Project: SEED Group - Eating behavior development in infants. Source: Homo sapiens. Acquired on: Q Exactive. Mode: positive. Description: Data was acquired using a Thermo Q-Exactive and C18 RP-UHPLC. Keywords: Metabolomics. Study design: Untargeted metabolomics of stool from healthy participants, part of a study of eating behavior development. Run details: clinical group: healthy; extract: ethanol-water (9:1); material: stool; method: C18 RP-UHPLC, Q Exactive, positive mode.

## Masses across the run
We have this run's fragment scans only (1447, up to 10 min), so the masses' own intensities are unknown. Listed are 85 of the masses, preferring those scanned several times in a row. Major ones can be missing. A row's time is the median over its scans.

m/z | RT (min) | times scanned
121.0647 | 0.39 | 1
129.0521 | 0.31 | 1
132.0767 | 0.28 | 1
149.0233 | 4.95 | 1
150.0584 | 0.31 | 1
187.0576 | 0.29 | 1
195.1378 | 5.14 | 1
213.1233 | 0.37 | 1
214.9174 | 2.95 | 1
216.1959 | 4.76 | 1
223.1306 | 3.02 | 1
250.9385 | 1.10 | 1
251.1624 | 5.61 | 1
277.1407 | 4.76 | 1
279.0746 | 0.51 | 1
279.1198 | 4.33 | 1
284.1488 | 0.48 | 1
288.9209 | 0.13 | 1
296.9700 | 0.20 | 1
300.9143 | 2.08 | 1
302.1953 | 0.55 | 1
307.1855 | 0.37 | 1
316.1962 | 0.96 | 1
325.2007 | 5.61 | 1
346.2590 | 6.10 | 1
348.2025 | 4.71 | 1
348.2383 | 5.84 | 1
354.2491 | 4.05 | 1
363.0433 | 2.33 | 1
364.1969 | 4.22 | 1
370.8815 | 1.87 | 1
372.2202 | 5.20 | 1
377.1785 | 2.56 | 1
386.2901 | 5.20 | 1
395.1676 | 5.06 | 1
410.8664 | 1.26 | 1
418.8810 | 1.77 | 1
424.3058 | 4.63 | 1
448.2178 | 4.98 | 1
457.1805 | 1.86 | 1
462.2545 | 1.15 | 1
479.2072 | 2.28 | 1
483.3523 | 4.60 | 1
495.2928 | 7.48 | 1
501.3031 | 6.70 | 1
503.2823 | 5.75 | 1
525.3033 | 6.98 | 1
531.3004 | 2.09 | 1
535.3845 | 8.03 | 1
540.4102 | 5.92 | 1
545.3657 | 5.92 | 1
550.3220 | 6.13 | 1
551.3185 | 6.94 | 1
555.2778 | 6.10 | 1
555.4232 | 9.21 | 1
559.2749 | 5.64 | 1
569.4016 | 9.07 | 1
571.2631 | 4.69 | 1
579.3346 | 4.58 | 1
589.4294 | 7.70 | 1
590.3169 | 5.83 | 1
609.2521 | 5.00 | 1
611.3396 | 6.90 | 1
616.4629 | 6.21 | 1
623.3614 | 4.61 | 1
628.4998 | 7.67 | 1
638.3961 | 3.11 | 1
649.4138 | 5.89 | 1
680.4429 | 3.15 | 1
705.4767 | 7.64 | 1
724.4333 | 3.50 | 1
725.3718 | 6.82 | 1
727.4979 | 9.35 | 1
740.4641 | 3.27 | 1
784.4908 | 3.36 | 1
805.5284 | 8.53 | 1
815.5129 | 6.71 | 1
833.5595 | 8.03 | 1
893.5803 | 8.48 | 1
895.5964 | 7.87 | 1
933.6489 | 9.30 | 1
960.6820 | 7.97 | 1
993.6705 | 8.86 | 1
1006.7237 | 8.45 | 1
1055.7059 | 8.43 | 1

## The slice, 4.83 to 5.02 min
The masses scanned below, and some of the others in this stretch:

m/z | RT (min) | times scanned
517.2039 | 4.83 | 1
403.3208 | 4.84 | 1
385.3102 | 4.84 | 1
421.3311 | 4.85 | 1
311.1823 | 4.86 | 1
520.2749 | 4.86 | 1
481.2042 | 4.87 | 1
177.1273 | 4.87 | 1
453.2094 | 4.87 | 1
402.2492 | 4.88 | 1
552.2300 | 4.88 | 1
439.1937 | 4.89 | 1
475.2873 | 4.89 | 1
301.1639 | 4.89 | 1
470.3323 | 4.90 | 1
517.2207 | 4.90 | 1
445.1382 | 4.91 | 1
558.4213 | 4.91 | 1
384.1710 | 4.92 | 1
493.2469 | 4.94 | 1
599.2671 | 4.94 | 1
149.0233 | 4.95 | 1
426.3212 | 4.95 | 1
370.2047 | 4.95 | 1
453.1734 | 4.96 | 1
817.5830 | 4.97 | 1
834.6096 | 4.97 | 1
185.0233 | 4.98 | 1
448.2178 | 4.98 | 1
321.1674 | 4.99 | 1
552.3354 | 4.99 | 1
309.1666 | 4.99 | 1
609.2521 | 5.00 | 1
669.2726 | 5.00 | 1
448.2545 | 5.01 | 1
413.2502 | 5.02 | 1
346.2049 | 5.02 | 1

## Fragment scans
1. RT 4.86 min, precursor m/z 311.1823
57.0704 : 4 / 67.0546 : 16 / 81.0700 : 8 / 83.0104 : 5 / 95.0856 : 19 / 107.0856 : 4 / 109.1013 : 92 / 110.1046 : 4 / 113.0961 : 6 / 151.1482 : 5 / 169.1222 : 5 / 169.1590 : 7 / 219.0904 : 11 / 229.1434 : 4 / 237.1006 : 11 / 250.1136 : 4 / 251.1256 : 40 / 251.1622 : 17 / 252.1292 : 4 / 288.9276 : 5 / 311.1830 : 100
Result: C15H28NaO5+; most likely C15H28O5 as [M+Na]+. No structure assigned. A better scan would help confirm this. Estimated probability 0.78.
Peaks:
57.0704 = C4H9+
67.0546 = C5H7+
81.0700 = C6H9+
83.0104 = C2H4NaO2+
95.0856 = C7H11+
107.0856 = C8H11+
109.1013 = C8H13+
113.0961 = C7H13O+
151.1482 = C11H19+
169.1222 = C10H17O2+
169.1590 = C11H21O+
229.1434 = C12H21O4+
251.1256 = C12H20NaO4+
251.1622 = C13H24NaO3+
311.1830 = precursor

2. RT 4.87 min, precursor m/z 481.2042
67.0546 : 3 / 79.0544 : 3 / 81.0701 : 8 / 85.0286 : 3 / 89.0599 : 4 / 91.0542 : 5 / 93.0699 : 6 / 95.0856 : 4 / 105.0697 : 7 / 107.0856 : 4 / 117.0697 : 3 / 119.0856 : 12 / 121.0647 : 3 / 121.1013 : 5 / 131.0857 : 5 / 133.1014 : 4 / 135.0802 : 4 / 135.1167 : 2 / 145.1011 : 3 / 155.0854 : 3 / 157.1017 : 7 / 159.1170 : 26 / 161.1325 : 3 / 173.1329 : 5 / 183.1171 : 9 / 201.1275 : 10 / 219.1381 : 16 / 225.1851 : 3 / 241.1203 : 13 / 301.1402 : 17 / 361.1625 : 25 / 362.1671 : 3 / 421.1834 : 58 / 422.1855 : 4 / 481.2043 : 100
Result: C22H34NaO10+; most likely C22H34O10 as [M+Na]+. No structure assigned. Estimated probability 0.83.
Peaks:
67.0546 = C5H7+
79.0544 = C6H7+
81.0701 = C6H9+
85.0286 = C4H5O2+
89.0599 = C4H9O2+
91.0542 = C7H7+
93.0699 = C7H9+
95.0856 = C7H11+
105.0697 = C8H9+
107.0856 = C8H11+
117.0697 = C9H9+
119.0856 = C9H11+
121.0647 = C8H9O+
121.1013 = C9H13+
131.0857 = C10H11+
135.0802 = C9H11O+
135.1167 = C10H15+
145.1011 = C11H13+
155.0854 = C12H11+
157.1017 = C12H13+
159.1170 = C12H15+
161.1325 = C12H17+
173.1329 = C13H17+
183.1171 = C14H15+
201.1275 = C14H17O+
219.1381 = C14H19O2+
225.1851 = C14H25O2+
241.1203 = C14H18NaO2+
301.1402 = C16H22NaO4+
361.1625 = C18H26NaO6+
421.1834 = C20H30NaO8+
481.2043 = precursor

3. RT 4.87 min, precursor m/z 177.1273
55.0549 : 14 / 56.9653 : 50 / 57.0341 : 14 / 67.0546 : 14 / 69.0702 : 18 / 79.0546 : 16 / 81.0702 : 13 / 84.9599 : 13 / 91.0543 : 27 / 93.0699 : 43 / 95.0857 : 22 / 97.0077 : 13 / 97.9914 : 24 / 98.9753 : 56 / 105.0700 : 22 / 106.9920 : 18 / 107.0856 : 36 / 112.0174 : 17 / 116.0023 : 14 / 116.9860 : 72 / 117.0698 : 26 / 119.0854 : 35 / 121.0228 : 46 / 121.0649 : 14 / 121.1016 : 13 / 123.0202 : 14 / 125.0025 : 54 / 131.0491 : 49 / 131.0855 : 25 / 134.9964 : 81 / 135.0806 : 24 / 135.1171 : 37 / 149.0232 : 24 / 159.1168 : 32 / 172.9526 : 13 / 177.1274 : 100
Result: Composition C12H17O+; not identified further. Some main peaks are unassigned, so the spectrum may be mixed.

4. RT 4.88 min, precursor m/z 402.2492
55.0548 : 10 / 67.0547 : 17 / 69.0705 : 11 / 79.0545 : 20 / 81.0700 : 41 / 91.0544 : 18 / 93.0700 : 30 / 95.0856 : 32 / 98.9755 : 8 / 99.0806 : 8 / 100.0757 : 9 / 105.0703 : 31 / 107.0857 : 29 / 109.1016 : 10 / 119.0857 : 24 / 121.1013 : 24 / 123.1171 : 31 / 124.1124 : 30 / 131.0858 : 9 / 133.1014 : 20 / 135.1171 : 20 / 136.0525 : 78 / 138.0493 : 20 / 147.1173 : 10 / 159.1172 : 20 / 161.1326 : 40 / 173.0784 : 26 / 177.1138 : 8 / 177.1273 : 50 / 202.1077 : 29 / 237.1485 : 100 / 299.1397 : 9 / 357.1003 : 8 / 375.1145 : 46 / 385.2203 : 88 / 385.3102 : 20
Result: Small ions: 161.1326 C12H17+, 159.1172 C12H15+, 147.1173 C11H15+, 135.1171 C10H15+, 131.0858 C10H11+, 124.1124 C8H14N+, 123.1171 C9H15+, 121.1013 C9H13+, 119.0857 C9H11+, 109.1016 C8H13+, 107.0857 C8H11+, 105.0703 C8H9+, 100.0757 C5H10NO+, 99.0806 C6H11O+, 95.0856 C7H11+, 93.0700 C7H9+, 91.0544 C7H7+, 81.0700 C6H9+, 79.0545 C6H7+, 69.0705 C5H9+, 67.0547 C5H7+, 55.0548 C4H7+. Often a marker: 91.0544 (benzyl or tropylium); isomers are possible. No formula scored well. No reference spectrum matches.

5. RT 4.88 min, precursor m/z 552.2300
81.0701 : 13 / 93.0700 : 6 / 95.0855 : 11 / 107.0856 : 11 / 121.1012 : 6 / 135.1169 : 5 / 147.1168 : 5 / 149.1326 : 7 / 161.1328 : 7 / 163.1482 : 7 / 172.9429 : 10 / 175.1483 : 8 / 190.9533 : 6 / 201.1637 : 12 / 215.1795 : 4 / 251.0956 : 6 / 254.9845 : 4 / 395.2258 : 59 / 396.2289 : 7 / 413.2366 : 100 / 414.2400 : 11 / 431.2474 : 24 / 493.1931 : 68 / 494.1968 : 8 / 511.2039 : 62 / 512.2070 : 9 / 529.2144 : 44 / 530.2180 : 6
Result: Small ions: 163.1482 C12H19+, 161.1328 C12H17+, 149.1326 C11H17+, 147.1168 C11H15+, 121.1012 C9H13+, 107.0856 C8H11+, 95.0855 C7H11+, 93.0700 C7H9+, 81.0701 C6H9+. Ranked ion formulas (unconfirmed): C20H40N3NaO11P+ 0.11. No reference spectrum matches.

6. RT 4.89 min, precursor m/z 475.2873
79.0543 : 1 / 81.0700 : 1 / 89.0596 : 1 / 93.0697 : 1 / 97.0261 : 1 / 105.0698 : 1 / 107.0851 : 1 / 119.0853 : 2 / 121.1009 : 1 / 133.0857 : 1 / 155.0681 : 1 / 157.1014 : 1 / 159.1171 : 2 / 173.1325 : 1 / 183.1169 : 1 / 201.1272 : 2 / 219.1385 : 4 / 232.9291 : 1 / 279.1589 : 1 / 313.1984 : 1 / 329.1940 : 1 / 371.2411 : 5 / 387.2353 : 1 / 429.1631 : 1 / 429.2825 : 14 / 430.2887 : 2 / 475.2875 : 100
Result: Tentative composition C28H43O4S+. A better scan would help confirm this. Estimated probability 0.75.
Peaks:
79.0543 = C6H7+
81.0700 = C6H9+
93.0697 = C7H9+
105.0698 = C8H9+
107.0851 = C8H11+
119.0853 = C9H11+
121.1009 = C9H13+
157.1014 = C12H13+
159.1171 = C12H15+
173.1325 = C13H17+
183.1169 = C14H15+
201.1272 = C14H17O+
219.1385 = C14H19O2+
279.1589 = C16H23O4+
313.1984 = C21H29S+
329.1940 = C21H29OS+
371.2411 = C24H35OS+
387.2353 = C24H35O2S+
429.2825 = C27H41O2S+
475.2875 = precursor

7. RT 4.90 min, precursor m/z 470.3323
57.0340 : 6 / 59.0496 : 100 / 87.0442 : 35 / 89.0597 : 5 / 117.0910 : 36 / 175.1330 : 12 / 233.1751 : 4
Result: Tentative composition C22H48NO9+. Estimated probability 0.72.
Peaks:
57.0340 = C3H5O+
59.0496 = C3H7O+
87.0442 = C4H7O2+
89.0597 = C4H9O2+
117.0910 = C6H13O2+
175.1330 = C9H19O3+
233.1751 = C12H25O4+

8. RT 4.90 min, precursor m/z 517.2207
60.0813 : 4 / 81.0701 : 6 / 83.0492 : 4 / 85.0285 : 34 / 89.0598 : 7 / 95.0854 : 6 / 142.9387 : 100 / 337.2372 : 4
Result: Small ions: 95.0854 C7H11+, 89.0598 C4H9O2+, 85.0285 C4H5O2+, 81.0701 C6H9+. Often a marker: 85.0285 (the acylcarnitine marker); isomers are possible. No formula scored well. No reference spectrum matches.

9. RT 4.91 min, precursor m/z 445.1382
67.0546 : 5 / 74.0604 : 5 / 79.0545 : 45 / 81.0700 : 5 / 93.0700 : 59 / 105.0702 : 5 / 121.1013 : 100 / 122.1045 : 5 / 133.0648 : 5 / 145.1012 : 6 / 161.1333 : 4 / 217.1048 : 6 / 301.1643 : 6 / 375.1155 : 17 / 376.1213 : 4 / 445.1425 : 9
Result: Small ions: 145.1012 C11H13+, 121.1013 C9H13+, 93.0700 C7H9+, 79.0545 C6H7+, 74.0604 C3H8NO+. No formula scored well. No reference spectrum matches.

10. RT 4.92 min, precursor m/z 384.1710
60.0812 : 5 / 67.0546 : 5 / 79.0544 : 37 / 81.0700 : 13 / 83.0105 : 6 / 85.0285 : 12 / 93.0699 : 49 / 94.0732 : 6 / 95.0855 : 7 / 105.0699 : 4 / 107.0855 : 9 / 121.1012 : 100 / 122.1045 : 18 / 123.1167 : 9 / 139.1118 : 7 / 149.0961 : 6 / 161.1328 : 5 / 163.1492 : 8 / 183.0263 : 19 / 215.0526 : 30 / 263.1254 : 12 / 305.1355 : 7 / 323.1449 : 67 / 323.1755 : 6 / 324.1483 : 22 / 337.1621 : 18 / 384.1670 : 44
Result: Tentative composition C17H28NaO8+. The selected precursor is its M+1 isotope peak. Estimated probability 0.65.

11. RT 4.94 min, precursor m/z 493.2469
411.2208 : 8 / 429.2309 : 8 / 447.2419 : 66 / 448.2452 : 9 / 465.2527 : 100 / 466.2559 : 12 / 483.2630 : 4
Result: Mass differences fit CO to 465.2527, CH2O2 to 447.2419. No formula scored well. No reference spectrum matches.

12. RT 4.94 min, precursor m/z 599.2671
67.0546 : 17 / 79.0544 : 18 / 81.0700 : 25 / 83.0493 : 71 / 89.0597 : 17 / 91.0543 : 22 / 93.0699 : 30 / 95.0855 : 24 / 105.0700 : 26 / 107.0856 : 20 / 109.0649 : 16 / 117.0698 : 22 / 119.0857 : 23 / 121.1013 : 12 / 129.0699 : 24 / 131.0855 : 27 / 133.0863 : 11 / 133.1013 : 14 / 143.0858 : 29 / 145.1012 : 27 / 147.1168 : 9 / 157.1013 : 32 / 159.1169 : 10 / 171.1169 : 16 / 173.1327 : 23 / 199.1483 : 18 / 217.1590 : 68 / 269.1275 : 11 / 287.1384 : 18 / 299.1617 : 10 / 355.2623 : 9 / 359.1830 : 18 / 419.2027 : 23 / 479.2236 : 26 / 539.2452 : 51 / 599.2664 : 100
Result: Mass differences fit C2H4O2 to 539.2452, C6H12O6 to 419.2027. Small ions: 173.1327 C13H17+, 171.1169 C13H15+, 159.1169 C12H15+, 157.1013 C12H13+, 147.1168 C11H15+, 145.1012 C11H13+, 143.0858 C11H11+, 131.0855 C10H11+, 129.0699 C10H9+, 121.1013 C9H13+, 119.0857 C9H11+, 117.0698 C9H9+, 109.0649 C7H9O+, 107.0856 C8H11+, 105.0700 C8H9+, 95.0855 C7H11+, 93.0699 C7H9+, 91.0543 C7H7+, 89.0597 C4H9O2+, 83.0493 C5H7O+, 81.0700 C6H9+, 79.0544 C6H7+, 67.0546 C5H7+. Often a marker: 91.0543 (benzyl or tropylium), 89.0597 (polyethylene glycol unit); isomers are possible. Ranked ion formulas (unconfirmed): C24H43N2O15+ 0.15; C27H44NaO13+ 0.11. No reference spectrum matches.

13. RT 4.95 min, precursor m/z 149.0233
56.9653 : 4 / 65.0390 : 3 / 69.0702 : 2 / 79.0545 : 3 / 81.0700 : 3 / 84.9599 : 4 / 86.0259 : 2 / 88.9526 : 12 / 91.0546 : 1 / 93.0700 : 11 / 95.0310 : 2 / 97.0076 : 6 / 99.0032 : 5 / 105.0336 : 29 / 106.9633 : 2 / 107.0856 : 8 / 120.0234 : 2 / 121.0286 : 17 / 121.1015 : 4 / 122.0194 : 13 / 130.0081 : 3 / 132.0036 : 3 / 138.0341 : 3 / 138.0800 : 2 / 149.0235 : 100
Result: Composition C8H5O3+; not identified further.

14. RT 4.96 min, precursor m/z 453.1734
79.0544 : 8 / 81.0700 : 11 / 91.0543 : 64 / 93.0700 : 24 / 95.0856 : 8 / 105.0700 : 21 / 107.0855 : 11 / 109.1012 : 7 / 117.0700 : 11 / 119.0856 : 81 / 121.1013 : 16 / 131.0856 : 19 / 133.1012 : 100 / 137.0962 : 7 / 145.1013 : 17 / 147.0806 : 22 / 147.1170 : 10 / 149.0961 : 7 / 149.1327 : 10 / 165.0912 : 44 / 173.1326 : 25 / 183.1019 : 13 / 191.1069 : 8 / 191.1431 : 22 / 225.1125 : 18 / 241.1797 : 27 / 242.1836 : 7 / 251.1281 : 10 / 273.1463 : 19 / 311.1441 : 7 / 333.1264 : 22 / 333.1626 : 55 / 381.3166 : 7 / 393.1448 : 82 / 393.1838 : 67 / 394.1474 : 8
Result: C20H30NaO10+; most likely C20H30O10 as [M+Na]+. No structure assigned. Estimated probability 0.83.
Structure candidates for C20H30O10 [M+Na]+, most likely first:
CC(=O)OC(C)CC(CC(CC1CC(OC(C)=O)CC(=O)O1)OC(C)=O)OC(C)=O (0.22)
CC(=O)OCC1C(COC(C)=O)C(COC(C)=O)C(COC(C)=O)C1COC(C)=O (0.04)
not listed (0.74)
Peaks:
79.0544 = C6H7+
81.0700 = C6H9+
91.0543 = C7H7+
93.0700 = C7H9+
95.0856 = C7H11+
105.0700 = C8H9+
107.0855 = C8H11+
109.1012 = C8H13+
117.0700 = C9H9+
119.0856 = C9H11+
121.1013 = C9H13+
131.0856 = C10H11+
137.0962 = C9H13O+
145.1013 = C11H13+
147.0806 = C10H11O+
147.1170 = C11H15+
149.0961 = C10H13O+
149.1327 = C11H17+
165.0912 = C10H13O2+
173.1326 = C13H17+
183.1019 = C10H15O3+
191.1069 = C12H15O2+
191.1431 = C13H19O+
225.1125 = C12H17O4+
241.1797 = C14H25O3+
251.1281 = C14H19O4+
273.1463 = C15H22NaO3+

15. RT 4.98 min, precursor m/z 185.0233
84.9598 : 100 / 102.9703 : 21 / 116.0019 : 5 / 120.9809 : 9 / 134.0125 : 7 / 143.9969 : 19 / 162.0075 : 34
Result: Probably not a sample metabolite as such: calcium adduct ion, CaC5H9N2O3+. Estimated probability 0.93.

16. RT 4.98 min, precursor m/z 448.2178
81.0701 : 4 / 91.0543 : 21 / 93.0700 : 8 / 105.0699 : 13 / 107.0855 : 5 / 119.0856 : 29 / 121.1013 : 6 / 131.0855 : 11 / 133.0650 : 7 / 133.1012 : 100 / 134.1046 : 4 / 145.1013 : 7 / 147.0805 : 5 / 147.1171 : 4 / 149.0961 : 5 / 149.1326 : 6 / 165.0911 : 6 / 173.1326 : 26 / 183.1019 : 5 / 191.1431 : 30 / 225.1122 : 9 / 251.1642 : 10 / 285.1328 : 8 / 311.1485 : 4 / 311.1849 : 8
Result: Comes out with scan 14, and together they fit one molecule, C20H30O10, as [M+Na]+ there and [M+NH4]+ here. So this ion is probably C20H34NO10+.
Structure candidates for C20H30O10 [M+NH4]+, most likely first:
CC(=O)OC(C)CC(CC(CC1CC(OC(C)=O)CC(=O)O1)OC(C)=O)OC(C)=O (0.29)
CC(=O)OCC1C(COC(C)=O)C(COC(C)=O)C(COC(C)=O)C1COC(C)=O (0.03)
not listed (0.68)
Peaks:
81.0701 = C6H9+
91.0543 = C7H7+
93.0700 = C7H9+
105.0699 = C8H9+
107.0855 = C8H11+
119.0856 = C9H11+
121.1013 = C9H13+
131.0855 = C10H11+
133.0650 = C9H9O+
145.1013 = C11H13+
147.0805 = C10H11O+
147.1171 = C11H15+
149.0961 = C10H13O+
149.1326 = C11H17+
165.0911 = C10H13O2+
173.1326 = C13H17+
183.1019 = C10H15O3+
191.1431 = C13H19O+
225.1122 = C12H17O4+
251.1642 = C15H23O3+
285.1328 = C14H21O6+
311.1485 = C16H23O6+
311.1849 = C17H27O5+

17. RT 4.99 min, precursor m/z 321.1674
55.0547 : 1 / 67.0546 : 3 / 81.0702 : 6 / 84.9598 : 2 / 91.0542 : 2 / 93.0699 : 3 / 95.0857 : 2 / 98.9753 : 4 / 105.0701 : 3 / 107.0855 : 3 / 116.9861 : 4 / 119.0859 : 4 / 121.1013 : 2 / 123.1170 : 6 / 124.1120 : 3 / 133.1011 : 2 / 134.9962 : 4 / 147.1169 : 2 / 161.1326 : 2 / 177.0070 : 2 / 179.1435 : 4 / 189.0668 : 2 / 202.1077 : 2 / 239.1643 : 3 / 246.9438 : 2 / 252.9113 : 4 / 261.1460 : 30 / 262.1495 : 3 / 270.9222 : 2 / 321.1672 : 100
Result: C16H26NaO5+; most likely C16H26O5 as [M+Na]+. No structure assigned. Estimated probability 0.88.
Peaks:
55.0547 = C4H7+
67.0546 = C5H7+
81.0702 = C6H9+
91.0542 = C7H7+
93.0699 = C7H9+
95.0857 = C7H11+
105.0701 = C8H9+
107.0855 = C8H11+
119.0859 = C9H11+
121.1013 = C9H13+
123.1170 = C9H15+
147.1169 = C11H15+
161.1326 = C12H17+
179.1435 = C12H19O+
239.1643 = C14H23O3+
261.1460 = C14H22NaO3+
321.1672 = precursor

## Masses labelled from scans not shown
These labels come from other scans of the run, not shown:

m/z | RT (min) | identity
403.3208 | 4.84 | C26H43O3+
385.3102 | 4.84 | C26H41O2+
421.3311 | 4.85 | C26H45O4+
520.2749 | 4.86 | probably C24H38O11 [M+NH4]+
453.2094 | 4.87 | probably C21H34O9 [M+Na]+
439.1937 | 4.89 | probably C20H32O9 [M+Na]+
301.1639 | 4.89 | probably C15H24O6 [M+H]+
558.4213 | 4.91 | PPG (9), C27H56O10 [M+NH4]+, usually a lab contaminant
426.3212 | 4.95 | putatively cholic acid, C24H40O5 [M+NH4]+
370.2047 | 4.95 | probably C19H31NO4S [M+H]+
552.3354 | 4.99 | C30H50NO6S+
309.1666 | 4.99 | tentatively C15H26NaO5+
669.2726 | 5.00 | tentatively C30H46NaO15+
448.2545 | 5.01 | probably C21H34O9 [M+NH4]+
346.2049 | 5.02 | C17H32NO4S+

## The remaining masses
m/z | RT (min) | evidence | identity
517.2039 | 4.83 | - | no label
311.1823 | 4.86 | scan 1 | probably C15H28O5 [M+Na]+
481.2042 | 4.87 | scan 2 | probably C22H34O10 [M+Na]+
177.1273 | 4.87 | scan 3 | probably C12H17O+ (the spectrum may be mixed)
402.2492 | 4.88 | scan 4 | no label
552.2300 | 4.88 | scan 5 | no label
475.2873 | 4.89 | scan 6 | tentatively C28H43O4S+
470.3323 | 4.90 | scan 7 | tentatively C22H48NO9+
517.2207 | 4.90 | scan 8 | no label
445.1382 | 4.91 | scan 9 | no label
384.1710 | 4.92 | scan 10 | perhaps an isotope peak of C17H28NaO8+
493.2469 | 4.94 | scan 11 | no label
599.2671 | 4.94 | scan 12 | no label
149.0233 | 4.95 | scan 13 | probably C8H5O3+
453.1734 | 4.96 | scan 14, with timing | probably [M+Na]+ of the molecule that gives 448.2178 (C20H30O10)
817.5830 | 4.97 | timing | probably [2M+H]+ of the molecule that gives 426.3212 (putatively cholic acid)
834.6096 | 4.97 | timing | probably [2M+NH4]+ of the molecule that gives 426.3212 (putatively cholic acid)
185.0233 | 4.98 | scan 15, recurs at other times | probably a calcium adduct ion (perhaps background, or a peak's tail)
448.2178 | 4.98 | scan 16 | probably C20H30O10 [M+NH4]+
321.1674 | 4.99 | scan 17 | probably C16H26O5 [M+Na]+
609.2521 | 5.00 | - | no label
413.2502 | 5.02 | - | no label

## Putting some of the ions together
- At 4.95 min, 3 masses probably come from one molecule, putatively cholic acid (C24H40O5): 426.3212 [M+NH4]+, 817.5830 [2M+H]+ and 834.6096 [2M+NH4]+.
- At 4.98 min, 2 masses probably come from one molecule, C20H30O10: 448.2178 [M+NH4]+ and 453.1734 [M+Na]+.